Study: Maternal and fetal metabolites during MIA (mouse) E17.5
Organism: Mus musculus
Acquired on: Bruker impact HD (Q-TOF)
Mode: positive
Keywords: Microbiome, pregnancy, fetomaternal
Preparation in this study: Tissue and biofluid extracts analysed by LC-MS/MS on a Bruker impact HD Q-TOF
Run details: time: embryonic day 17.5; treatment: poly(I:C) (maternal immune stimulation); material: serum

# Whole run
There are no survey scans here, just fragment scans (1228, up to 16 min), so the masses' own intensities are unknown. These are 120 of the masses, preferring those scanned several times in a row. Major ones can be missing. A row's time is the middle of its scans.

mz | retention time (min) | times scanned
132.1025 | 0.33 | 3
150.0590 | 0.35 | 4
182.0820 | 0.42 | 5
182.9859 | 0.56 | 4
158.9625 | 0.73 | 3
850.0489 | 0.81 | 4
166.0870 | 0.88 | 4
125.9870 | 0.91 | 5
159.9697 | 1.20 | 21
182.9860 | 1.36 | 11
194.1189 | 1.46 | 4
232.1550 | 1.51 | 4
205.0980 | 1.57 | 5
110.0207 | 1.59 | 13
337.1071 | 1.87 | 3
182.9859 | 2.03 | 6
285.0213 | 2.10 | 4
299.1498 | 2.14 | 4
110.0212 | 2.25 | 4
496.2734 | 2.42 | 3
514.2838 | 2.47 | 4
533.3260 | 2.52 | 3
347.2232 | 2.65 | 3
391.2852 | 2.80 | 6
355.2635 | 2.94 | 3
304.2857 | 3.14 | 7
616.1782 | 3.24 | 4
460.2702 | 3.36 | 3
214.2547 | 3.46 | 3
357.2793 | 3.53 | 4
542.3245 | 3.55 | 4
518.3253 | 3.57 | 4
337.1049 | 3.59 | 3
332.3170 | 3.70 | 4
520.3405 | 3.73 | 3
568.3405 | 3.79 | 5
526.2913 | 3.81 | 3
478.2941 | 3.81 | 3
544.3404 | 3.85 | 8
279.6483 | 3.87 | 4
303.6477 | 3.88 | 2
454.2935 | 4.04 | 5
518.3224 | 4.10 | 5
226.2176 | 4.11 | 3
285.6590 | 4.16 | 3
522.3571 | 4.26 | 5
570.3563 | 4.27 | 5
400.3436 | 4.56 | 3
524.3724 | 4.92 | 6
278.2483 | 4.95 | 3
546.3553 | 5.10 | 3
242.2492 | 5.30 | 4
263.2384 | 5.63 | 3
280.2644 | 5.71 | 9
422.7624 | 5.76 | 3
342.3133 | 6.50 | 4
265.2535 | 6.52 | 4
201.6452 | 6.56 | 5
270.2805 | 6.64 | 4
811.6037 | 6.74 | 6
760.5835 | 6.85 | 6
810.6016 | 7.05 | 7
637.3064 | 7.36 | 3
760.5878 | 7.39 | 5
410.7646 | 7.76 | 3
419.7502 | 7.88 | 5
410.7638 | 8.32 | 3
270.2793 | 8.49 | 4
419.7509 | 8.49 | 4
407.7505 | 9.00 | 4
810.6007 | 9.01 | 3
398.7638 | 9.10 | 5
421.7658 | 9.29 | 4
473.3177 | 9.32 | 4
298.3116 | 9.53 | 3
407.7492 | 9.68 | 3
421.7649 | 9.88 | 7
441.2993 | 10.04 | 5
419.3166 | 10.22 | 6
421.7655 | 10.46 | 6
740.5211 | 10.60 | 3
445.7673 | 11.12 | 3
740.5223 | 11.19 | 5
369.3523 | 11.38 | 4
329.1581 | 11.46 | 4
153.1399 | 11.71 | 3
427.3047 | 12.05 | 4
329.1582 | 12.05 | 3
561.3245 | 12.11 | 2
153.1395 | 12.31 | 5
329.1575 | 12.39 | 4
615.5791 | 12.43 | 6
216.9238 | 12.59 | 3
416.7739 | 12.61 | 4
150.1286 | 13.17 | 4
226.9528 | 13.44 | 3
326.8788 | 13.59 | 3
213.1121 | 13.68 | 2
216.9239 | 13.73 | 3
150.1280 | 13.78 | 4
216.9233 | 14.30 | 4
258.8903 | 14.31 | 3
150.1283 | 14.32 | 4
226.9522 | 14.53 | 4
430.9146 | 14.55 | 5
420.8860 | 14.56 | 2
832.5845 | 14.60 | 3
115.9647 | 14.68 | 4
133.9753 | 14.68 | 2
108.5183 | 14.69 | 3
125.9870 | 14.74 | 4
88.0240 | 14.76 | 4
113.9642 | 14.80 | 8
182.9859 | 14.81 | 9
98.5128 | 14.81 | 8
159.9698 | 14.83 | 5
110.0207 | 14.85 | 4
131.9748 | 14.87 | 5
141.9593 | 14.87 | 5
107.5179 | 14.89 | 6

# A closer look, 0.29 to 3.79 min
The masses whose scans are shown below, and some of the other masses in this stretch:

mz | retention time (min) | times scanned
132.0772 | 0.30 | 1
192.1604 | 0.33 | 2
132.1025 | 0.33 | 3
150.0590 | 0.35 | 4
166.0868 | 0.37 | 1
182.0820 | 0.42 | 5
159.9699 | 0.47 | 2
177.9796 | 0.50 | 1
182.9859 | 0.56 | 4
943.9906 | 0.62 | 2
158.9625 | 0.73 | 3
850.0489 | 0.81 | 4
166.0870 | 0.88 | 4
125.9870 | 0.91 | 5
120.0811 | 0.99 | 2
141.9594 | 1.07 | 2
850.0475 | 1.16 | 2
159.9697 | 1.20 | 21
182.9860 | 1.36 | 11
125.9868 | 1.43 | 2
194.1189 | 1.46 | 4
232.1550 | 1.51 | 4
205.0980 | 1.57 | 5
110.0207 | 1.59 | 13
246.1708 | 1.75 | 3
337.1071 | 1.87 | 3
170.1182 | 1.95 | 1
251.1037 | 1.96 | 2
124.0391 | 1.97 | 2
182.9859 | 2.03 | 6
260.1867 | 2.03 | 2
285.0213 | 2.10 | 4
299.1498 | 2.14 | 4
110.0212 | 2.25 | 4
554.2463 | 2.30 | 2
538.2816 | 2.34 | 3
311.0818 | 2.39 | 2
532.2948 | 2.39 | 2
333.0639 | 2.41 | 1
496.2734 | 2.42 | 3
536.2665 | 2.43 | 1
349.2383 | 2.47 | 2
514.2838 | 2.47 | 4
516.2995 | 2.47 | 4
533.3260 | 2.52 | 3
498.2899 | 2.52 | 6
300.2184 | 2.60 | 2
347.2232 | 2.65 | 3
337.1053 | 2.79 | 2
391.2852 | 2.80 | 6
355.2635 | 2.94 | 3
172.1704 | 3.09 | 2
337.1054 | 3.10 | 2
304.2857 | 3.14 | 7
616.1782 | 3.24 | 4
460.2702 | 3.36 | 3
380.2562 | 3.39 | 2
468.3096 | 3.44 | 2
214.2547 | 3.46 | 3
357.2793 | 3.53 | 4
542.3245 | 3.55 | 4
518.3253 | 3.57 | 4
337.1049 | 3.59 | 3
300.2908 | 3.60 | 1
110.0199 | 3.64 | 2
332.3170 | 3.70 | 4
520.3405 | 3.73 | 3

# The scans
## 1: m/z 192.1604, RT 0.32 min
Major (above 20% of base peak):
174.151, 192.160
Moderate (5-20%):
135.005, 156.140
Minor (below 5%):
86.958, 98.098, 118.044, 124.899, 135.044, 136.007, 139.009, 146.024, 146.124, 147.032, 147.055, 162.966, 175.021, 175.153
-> Ion formula C9H22NO3+; adduct and structure open.

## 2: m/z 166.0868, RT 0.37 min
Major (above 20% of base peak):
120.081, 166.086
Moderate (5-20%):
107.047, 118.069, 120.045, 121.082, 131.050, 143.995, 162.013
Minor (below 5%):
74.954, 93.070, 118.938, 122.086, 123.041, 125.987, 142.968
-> C9H12NO2+; most likely C9H11NO2 as [M+H]+. No structure assigned.
Annotated peaks: 166.086 C9H12NO2+ precursor; 131.050 C9H7O+ (H2O + NH3 lost); 120.081 C8H10N+ (CH2O2 lost); 120.045 C7H6NO+ (C2H6O lost)

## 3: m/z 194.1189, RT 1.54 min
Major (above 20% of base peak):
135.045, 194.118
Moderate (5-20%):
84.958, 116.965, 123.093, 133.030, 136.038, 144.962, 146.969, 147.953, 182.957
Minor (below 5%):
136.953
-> Ion formula C11H16NO2+; adduct and structure open. This scan alone may not settle the call.

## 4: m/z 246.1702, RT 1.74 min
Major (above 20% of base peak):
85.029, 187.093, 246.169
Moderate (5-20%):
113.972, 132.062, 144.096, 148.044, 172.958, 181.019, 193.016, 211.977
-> Ion formula C12H24NO4+; adduct and structure open.

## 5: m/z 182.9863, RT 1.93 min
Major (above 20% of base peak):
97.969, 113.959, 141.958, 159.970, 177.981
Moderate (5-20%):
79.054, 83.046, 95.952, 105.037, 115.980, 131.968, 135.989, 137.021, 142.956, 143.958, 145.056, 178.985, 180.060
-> Reads as inorganic or metal-containing ion.

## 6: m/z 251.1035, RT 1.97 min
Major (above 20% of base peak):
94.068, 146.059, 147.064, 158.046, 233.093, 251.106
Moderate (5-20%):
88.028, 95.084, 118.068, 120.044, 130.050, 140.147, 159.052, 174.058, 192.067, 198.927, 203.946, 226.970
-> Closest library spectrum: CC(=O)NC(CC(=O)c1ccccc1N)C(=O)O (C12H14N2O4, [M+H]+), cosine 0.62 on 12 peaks; too weak to name it. Tentative formulas, best first: C12H15N2O4+, score 0.92. If right, neutral C12H14N2O4, [M+H]+. Assuming C12H15N2O4+: fragments: 233.093 C12H13N2O3+, 192.067 C10H10NO3+, 158.046 C6H8NO4+, 146.059 C9H8NO+, 130.050 C5H8NO3+, 120.044 C7H6NO+, 95.084 C7H11+. Losses from the precursor: H2O to 233.093.

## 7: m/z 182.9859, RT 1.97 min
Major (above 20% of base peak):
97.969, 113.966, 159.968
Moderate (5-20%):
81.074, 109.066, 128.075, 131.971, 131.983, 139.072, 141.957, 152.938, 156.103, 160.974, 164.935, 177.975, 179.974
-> Reads as inorganic or metal-containing ion.

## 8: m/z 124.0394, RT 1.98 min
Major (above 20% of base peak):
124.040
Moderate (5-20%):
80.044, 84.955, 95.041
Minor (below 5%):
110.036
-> Tentative composition C6H6NO2+.

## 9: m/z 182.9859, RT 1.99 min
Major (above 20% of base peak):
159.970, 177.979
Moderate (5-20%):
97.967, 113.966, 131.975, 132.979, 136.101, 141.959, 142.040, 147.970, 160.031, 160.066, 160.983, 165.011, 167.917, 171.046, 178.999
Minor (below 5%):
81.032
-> Reads as inorganic or metal-containing ion.

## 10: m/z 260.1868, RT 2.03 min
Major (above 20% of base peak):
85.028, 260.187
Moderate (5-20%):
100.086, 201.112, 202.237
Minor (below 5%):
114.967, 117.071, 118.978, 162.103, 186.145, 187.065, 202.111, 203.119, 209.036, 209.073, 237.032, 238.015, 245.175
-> Tentative composition C13H26NO4+.
Annotated peaks: 260.187 C13H26NO4+ precursor; 201.112 C10H17O4+ (C3H9N lost); 117.071 C9H9+; 85.028 C4H5O2+ (C9H21NO2 lost)

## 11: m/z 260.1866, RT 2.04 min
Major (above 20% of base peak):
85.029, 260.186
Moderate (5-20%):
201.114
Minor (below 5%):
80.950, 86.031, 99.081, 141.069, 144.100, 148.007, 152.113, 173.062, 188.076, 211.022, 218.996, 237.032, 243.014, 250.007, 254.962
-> Ion formula C13H26NO4+; adduct and structure open.
Annotated peaks: 260.186 C13H26NO4+ precursor; 201.114 C10H17O4+ (C3H9N lost); 141.069 C11H9+; 99.081 C6H11O+ (C7H15NO3 lost); 85.029 C4H5O2+ (C9H21NO2 lost)

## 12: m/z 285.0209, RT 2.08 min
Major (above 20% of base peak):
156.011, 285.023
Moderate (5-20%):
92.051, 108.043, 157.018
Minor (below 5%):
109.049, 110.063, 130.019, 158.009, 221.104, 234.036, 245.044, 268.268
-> [M+H]+ of C10H9ClN4O2S; best candidate, uncertain: Sulfachloropyridazine, Nc1ccc(S(=O)(=O)Nc2ccc(Cl)nn2)cc1. Likely class: Benzene and substituted derivatives.
Annotated peaks: 285.023 C10H10ClN4O2S+ precursor; 157.018 C4H5N4OS+ (C6H5ClO lost); 156.011 C6H6NO2S+ (C4H4ClN3 lost)
Candidates for C10H9ClN4O2S [M+H]+, with the chance of each: Sulfachloropyridazine, Nc1ccc(S(=O)(=O)Nc2ccc(Cl)nn2)cc1, p=57%; Sulfaclozine, Nc1ccc(S(=O)(=O)Nc2cncc(Cl)n2)cc1, p=4%; something else, p=39%

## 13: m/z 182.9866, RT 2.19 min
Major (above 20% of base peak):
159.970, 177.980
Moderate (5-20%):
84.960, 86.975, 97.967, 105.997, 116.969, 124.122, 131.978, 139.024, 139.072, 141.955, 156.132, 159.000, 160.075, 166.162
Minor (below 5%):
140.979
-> Reads as inorganic or metal-containing ion. This scan alone may not settle the call.

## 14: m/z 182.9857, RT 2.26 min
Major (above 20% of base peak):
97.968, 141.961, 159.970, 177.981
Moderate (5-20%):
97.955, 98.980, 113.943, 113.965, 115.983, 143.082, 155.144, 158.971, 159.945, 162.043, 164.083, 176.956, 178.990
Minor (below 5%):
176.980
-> Reads as inorganic or metal-containing ion.

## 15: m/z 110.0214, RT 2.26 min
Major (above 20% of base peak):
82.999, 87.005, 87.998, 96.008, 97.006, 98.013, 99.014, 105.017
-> Unassigned.

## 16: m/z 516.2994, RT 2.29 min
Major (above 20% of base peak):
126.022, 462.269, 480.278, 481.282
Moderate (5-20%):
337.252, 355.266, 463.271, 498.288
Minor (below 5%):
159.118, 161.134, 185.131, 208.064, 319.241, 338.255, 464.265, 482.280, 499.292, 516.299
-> Level 2: taurohyocholic acid | C26H45NO7S | [M+H]+ | CC(CCC(=O)NCCS(=O)(=O)O)C1CCC2C3C(O)C(O)C4CC(O)CCC4(C)C3CCC12C. Compound class: Steroids and steroid derivatives.
Annotated peaks: 516.299 C26H46NO7S+ precursor; 498.288 C26H44NO6S+ (H2O lost); 480.278 C26H42NO5S+ (2 H2O lost); 464.265 C22H42NO7S+ (C4H4 lost); 462.269 C26H40NO4S+ (3 H2O lost); 337.252 C24H33O+; 319.241 C24H31+; 126.022 C2H8NO3S+

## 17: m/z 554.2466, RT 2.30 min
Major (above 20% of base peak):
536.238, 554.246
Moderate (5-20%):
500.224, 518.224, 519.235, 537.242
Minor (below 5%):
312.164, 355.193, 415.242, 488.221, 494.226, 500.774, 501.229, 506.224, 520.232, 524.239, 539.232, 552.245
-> Tentative formulas, best first: C34H37NO4P+, score 0.86. Assuming C34H37NO4P+: fragments: 536.238 C34H35NO3P+, 524.239 C33H35NO3P+, 415.242 C32H31+. Losses from the precursor: H2O to 536.238, 2 H2O to 518.224, C2H4O2 to 494.226.

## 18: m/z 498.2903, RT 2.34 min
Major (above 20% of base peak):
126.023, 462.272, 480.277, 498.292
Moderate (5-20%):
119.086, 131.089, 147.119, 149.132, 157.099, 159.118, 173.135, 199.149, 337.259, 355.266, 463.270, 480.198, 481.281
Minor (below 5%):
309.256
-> Elutes with scan 16, and together they fit one molecule, C26H45NO7S, as [M+H]+ there and [M+H-H2O]+ here. So this ion is probably C26H44NO6S+.
Annotated peaks: 498.292 C26H44NO6S+ precursor; 480.277 C26H42NO5S+ (H2O lost); 337.259 C17H37O6+ (C9H7NS lost); 309.256 C23H33+; 199.149 C15H19+; 173.135 C10H21S+; 159.118 C12H15+; 149.132 C11H17+; 147.119 C8H19S+; 131.089 C7H15S+; 126.023 C2H8NO3S+; 119.086 C9H11+

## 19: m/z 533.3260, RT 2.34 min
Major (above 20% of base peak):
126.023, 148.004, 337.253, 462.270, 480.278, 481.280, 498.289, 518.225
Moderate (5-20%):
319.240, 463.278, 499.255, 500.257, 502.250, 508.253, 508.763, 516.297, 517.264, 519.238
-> Appears at about the same time as scan 16, and together they fit one molecule, C26H45NO7S, as [M+H]+ there and [M+NH4]+ here. [M+NH4]+ of C26H45NO7S; a weak lead is taurohyocholic acid, CC(CCC(=O)NCCS(=O)(=O)O)C1CCC2C3C(O)C(O)C4CC(O)CCC4(C)C3CCC12C or something close to it. Likely class: Steroids and steroid derivatives.
Annotated peaks: 516.297 C26H46NO7S+ (NH3 lost); 498.289 C26H44NO6S+ (H2O + NH3 lost); 480.278 C26H42NO5S+ (2 H2O + NH3 lost); 462.270 C26H40NO4S+; 126.023 C2H8NO3S+

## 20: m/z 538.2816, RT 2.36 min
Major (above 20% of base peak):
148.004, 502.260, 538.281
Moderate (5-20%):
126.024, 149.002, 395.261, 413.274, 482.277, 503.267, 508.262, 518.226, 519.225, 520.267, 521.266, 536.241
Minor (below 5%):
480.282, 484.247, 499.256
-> C26H45NNaO7S+; most likely C26H45NO7S as [M+Na]+. No structure assigned. Likely class: Steroids and steroid derivatives.
Annotated peaks: 538.281 C26H45NNaO7S+ precursor; 520.267 C26H43NNaO6S+ (H2O lost); 480.282 C26H42NO5S+; 413.274 C23H41O4S+ (C3H4NNaO3 lost); 149.002 C6H6NaOS+

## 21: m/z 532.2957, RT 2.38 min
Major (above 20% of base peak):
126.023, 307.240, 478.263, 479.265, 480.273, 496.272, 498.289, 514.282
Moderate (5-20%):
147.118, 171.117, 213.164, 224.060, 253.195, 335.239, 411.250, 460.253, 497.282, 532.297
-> [M+H]+ of C26H45NO8S; a weak lead is CC(CC(O)C(=O)NCCS(=O)(=O)O)C1CCC2C3C(O)CC4CC(O)CCC4(C)C3CC(O)C12C or something close to it. Likely class: Steroids and steroid derivatives.
Annotated peaks: 532.297 C26H46NO8S+ precursor; 514.282 C26H44NO7S+ (H2O lost); 496.272 C26H42NO6S+ (2 H2O lost); 478.263 C26H40NO5S+ (3 H2O lost); 460.253 C26H38NO4S+; 307.240 C23H31+; 253.195 C19H25+; 224.060 C7H14NO5S+; 213.164 C16H21+; 171.117 C13H15+; 126.023 C2H8NO3S+
Candidates for C26H45NO8S [M+H]+, with the chance of each: CC(CC(O)C(=O)NCCS(=O)(=O)O)C1CCC2C3C(O)CC4CC(O)CCC4(C)C3CC(O)C12C, p=16%; CC(CC(O)C(=O)NCCS(=O)(=O)O)C1CC(O)C2C3C(O)CC4CC(O)CCC4(C)C3CCC12C, p=3%; something else, p=81%

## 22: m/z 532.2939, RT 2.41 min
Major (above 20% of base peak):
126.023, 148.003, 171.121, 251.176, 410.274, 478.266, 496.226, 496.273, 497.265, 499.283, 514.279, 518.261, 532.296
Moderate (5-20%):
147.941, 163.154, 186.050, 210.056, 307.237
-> Ion formula C26H46NO8S+; adduct and structure open. Likely class: Steroids and steroid derivatives.
Annotated peaks: 532.296 C26H46NO8S+ precursor; 514.279 C26H44NO7S+ (H2O lost); 496.273 C26H42NO6S+ (2 H2O lost); 478.266 C26H40NO5S+ (3 H2O lost); 210.056 C13H8NO2+; 171.121 C10H19S+; 126.023 C2H8NO3S+
Candidates for C26H45NO8S [M+H]+, with the chance of each: CC(CCC(=O)NCCS(=O)(=O)O)C1CCC2(O)C3C(O)CC4CC(O)CC(O)C4(C)C3CCC12C, p=17%; CCC12CCC(O)CC1C(O)C(O)C1C3CCC(C(C)CCC(=O)NCCS(=O)(=O)O)C3C(O)CC12, p=14%; CC(CCC(=O)NCCS(=O)(=O)O)C1CCC2C3C(O)CC4C(O)C(O)CCC4(C)C3CC(O)C12C, p=8%; CC(CC(O)C(=O)NCCS(=O)(=O)O)C1CC(O)C2C3C(O)CC4CC(O)CCC4(C)C3CCC12C, p=4%; something else, p=57%

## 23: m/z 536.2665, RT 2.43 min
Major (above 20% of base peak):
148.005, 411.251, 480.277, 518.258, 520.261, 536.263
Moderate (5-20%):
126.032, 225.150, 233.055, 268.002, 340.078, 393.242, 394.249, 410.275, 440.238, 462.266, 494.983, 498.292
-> [M+Na]+ of C26H43NO7S; a weak lead is CC(CCC(=O)NCCS(=O)(=O)O)C1CCC2C3C(O)CC4CC(O)CCC4(C)C3CC(=O)C12C or something close to it. Likely class: Steroids and steroid derivatives.
Annotated peaks: 536.263 C26H43NNaO7S+ precursor; 518.258 C26H41NNaO6S+ (H2O lost); 410.275 C23H40NO3S+ (C3H3NaO4 lost); 225.150 C13H21O3+; 148.005 C2H7NNaO3S+; 126.032 C7H5NNa+

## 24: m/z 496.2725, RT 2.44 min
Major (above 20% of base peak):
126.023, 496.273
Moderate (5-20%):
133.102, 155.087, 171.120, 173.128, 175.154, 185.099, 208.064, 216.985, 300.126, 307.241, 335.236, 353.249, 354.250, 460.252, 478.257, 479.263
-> Comes out with scan 21, and the two masses fit one molecule, C26H45NO8S, as [M+H]+ there and [M+H-2H2O]+ here. So this ion is probably C26H42NO6S+.
Annotated peaks: 496.273 C26H42NO6S+ precursor; 460.252 C26H38NO4S+ (2 H2O lost); 335.236 C24H31O+; 307.241 C23H31+; 300.126 C14H22NO4S+ (C12H20O2 lost); 208.064 C7H14NO4S+; 185.099 C10H17OS+; 171.120 C10H19S+; 133.102 C10H13+; 126.023 C2H8NO3S+

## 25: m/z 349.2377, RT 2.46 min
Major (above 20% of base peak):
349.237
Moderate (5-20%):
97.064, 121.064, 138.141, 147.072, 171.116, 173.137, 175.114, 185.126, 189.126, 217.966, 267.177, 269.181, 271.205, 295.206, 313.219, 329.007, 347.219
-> Ion formula C21H33O4+; adduct and structure open.

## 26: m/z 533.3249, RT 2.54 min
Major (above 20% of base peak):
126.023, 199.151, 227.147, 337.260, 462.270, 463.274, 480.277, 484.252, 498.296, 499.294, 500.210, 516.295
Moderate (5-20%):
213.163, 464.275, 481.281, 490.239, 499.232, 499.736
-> This mass peaks at the same time as that of scan 16, and the two masses fit one molecule, C26H45NO7S, as [M+H]+ there and [M+NH4]+ here. From this scan alone: [M+NH4]+ of C26H45NO7S; a weak lead is Taurocholic acid, CC(CCC(=O)NCCS(=O)(=O)O)C1CCC2C3C(O)CC4CC(O)CCC4(C)C3CC(O)C12C or something close to it. Likely class: Steroids and steroid derivatives.
Annotated peaks: 516.295 C26H46NO7S+ (NH3 lost); 480.277 C26H42NO5S+ (2 H2O + NH3 lost); 462.270 C26H40NO4S+; 337.260 C17H37O6+ (C9H12N2OS lost); 227.147 C13H23OS+; 213.163 C16H21+; 199.151 C12H23S+; 126.023 C2H8NO3S+

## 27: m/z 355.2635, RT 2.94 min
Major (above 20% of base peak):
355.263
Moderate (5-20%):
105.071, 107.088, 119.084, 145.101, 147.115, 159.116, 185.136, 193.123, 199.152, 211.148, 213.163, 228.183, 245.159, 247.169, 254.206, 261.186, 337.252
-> Ion formula C24H35O2+; adduct and structure open.
Annotated peaks: 355.263 C24H35O2+ precursor; 337.252 C24H33O+ (H2O lost); 261.186 C17H25O2+ (C7H10 lost); 247.169 C16H23O2+ (C8H12 lost); 213.163 C16H21+ (C8H14O2 lost); 211.148 C16H19+ (C8H16O2 lost); 193.123 C12H17O2+ (C12H18 lost); 159.116 C12H15+ (C12H20O2 lost); 145.101 C11H13+; 119.084 C9H11+; 105.071 C8H9+

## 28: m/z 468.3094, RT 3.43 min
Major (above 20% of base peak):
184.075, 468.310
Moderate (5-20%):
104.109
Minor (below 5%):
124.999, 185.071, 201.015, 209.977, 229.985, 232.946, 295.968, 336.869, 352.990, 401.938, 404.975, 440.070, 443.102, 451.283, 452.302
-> Ion formula C22H47NO7P+; adduct and structure open. Likely class: Glycerophospholipids.
Annotated peaks: 468.310 C22H47NO7P+ precursor; 451.283 C22H44O7P+ (NH3 lost); 201.015 C4H10O7P+; 124.999 C2H6O4P+

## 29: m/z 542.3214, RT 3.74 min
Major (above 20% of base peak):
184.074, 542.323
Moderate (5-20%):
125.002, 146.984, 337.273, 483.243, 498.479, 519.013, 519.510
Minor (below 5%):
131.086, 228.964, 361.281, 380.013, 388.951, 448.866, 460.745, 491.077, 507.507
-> Ion formula C26H50NNaO7P+; adduct and structure open. Likely class: Glycerophospholipids. This ion alone may not settle the call.
Annotated peaks: 542.323 C26H50NNaO7P+ precursor; 146.984 C4H4O4P+

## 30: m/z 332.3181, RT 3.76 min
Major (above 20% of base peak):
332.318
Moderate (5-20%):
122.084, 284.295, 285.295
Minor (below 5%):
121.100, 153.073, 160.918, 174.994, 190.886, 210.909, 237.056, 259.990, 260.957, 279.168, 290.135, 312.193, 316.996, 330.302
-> Tentative composition C19H42NO3+. This scan alone may not settle the call.

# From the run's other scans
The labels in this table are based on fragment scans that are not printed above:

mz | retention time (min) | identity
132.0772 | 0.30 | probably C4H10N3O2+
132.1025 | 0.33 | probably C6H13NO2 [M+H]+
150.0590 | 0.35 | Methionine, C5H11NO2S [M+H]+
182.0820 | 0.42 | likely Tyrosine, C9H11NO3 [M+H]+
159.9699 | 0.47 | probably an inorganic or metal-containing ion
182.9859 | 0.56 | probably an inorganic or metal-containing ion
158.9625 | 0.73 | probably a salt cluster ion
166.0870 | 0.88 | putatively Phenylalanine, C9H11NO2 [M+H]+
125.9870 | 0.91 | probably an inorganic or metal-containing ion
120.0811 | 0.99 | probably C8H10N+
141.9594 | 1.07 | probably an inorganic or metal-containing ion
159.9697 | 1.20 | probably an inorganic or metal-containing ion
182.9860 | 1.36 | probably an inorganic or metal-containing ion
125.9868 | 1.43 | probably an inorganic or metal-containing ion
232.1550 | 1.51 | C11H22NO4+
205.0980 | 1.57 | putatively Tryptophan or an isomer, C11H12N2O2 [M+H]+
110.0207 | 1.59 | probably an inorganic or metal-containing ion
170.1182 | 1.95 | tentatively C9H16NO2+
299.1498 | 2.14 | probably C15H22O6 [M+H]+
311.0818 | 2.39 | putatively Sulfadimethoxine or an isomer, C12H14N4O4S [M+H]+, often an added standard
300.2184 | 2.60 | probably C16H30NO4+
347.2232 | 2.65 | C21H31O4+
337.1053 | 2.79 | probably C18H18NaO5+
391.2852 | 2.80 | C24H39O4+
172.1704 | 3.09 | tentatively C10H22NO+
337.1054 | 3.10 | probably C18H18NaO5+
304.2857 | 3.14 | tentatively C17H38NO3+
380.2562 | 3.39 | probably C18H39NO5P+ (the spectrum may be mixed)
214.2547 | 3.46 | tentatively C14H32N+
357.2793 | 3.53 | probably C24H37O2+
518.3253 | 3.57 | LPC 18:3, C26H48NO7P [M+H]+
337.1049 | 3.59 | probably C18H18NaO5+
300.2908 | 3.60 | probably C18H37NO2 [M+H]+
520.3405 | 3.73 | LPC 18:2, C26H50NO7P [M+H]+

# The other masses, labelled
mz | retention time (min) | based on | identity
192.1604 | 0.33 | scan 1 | probably C9H22NO3+
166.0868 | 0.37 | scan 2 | probably C9H11NO2 [M+H]+
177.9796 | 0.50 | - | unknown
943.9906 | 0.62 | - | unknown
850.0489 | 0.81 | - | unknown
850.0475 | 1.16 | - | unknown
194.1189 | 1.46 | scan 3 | probably C11H16NO2+
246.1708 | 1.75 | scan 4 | probably C12H24NO4+
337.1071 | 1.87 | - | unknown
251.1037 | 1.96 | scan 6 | unknown
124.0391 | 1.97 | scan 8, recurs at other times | tentatively C6H6NO2+ (perhaps background, or a peak's tail)
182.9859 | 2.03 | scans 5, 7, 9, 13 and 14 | probably an inorganic or metal-containing ion
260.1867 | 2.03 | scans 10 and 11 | tentatively C13H26NO4+
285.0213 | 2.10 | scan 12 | tentatively Sulfachloropyridazine, C10H9ClN4O2S [M+H]+, often an added standard
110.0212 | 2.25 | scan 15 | unknown
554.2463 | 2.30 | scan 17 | unknown
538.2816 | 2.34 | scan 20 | probably C26H45NO7S [M+Na]+
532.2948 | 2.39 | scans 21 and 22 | tentatively CC(CC(O)C(=O)NCCS(=O)(=O)O)C1CCC2C3C(O)CC4CC(O)CCC4(C)C3CC(O)C12C or an isomer, C26H45NO8S [M+H]+
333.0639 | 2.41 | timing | probably [M+Na]+ of the molecule that gives 311.0818 (putatively Sulfadimethoxine or an isomer), often an added standard
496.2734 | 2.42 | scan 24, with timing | probably [M+H-2H2O]+ of the molecule that gives 532.2948 (C26H45NO8S)
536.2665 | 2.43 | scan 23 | tentatively CC(CCC(=O)NCCS(=O)(=O)O)C1CCC2C3C(O)CC4CC(O)CCC4(C)C3CC(=O)C12C or an isomer, C26H43NO7S [M+Na]+
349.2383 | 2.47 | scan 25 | probably C21H33O4+
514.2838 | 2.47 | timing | probably [M+H-H2O]+ of the molecule that gives 532.2948 (C26H45NO8S)
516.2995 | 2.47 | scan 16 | putatively taurohyocholic acid, C26H45NO7S [M+H]+
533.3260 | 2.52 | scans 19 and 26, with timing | probably [M+NH4]+ of the molecule that gives 516.2995 (putatively taurohyocholic acid)
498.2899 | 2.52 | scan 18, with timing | probably [M+H-H2O]+ of the molecule that gives 516.2995 (putatively taurohyocholic acid)
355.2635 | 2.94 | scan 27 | C24H35O2+
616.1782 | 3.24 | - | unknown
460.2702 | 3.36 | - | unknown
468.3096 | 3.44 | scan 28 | C22H47NO7P+
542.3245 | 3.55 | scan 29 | probably C26H50NNaO7P+
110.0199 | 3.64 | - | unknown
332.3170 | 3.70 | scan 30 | tentatively C19H42NO3+

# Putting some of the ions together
- At 2.39 min, 2 masses probably come from one molecule, putatively Sulfadimethoxine or an isomer (C12H14N4O4S), often an added standard: 311.0818 [M+H]+ and 333.0639 [M+Na]+.
- At 2.39 min, 3 masses probably come from one molecule, tentatively CC(CC(O)C(=O)NCCS(=O)(=O)O)C1CCC2C3C(O)CC4CC(O)CCC4(C)C3CC(O)C12C or an isomer (C26H45NO8S): 532.2948 [M+H]+, 514.2838 [M+H-H2O]+ and 496.2734 [M+H-2H2O]+.
- At 2.47 min, 3 masses probably come from one molecule, putatively taurohyocholic acid (C26H45NO7S): 516.2995 [M+H]+, 533.3260 [M+NH4]+ and 498.2899 [M+H-H2O]+.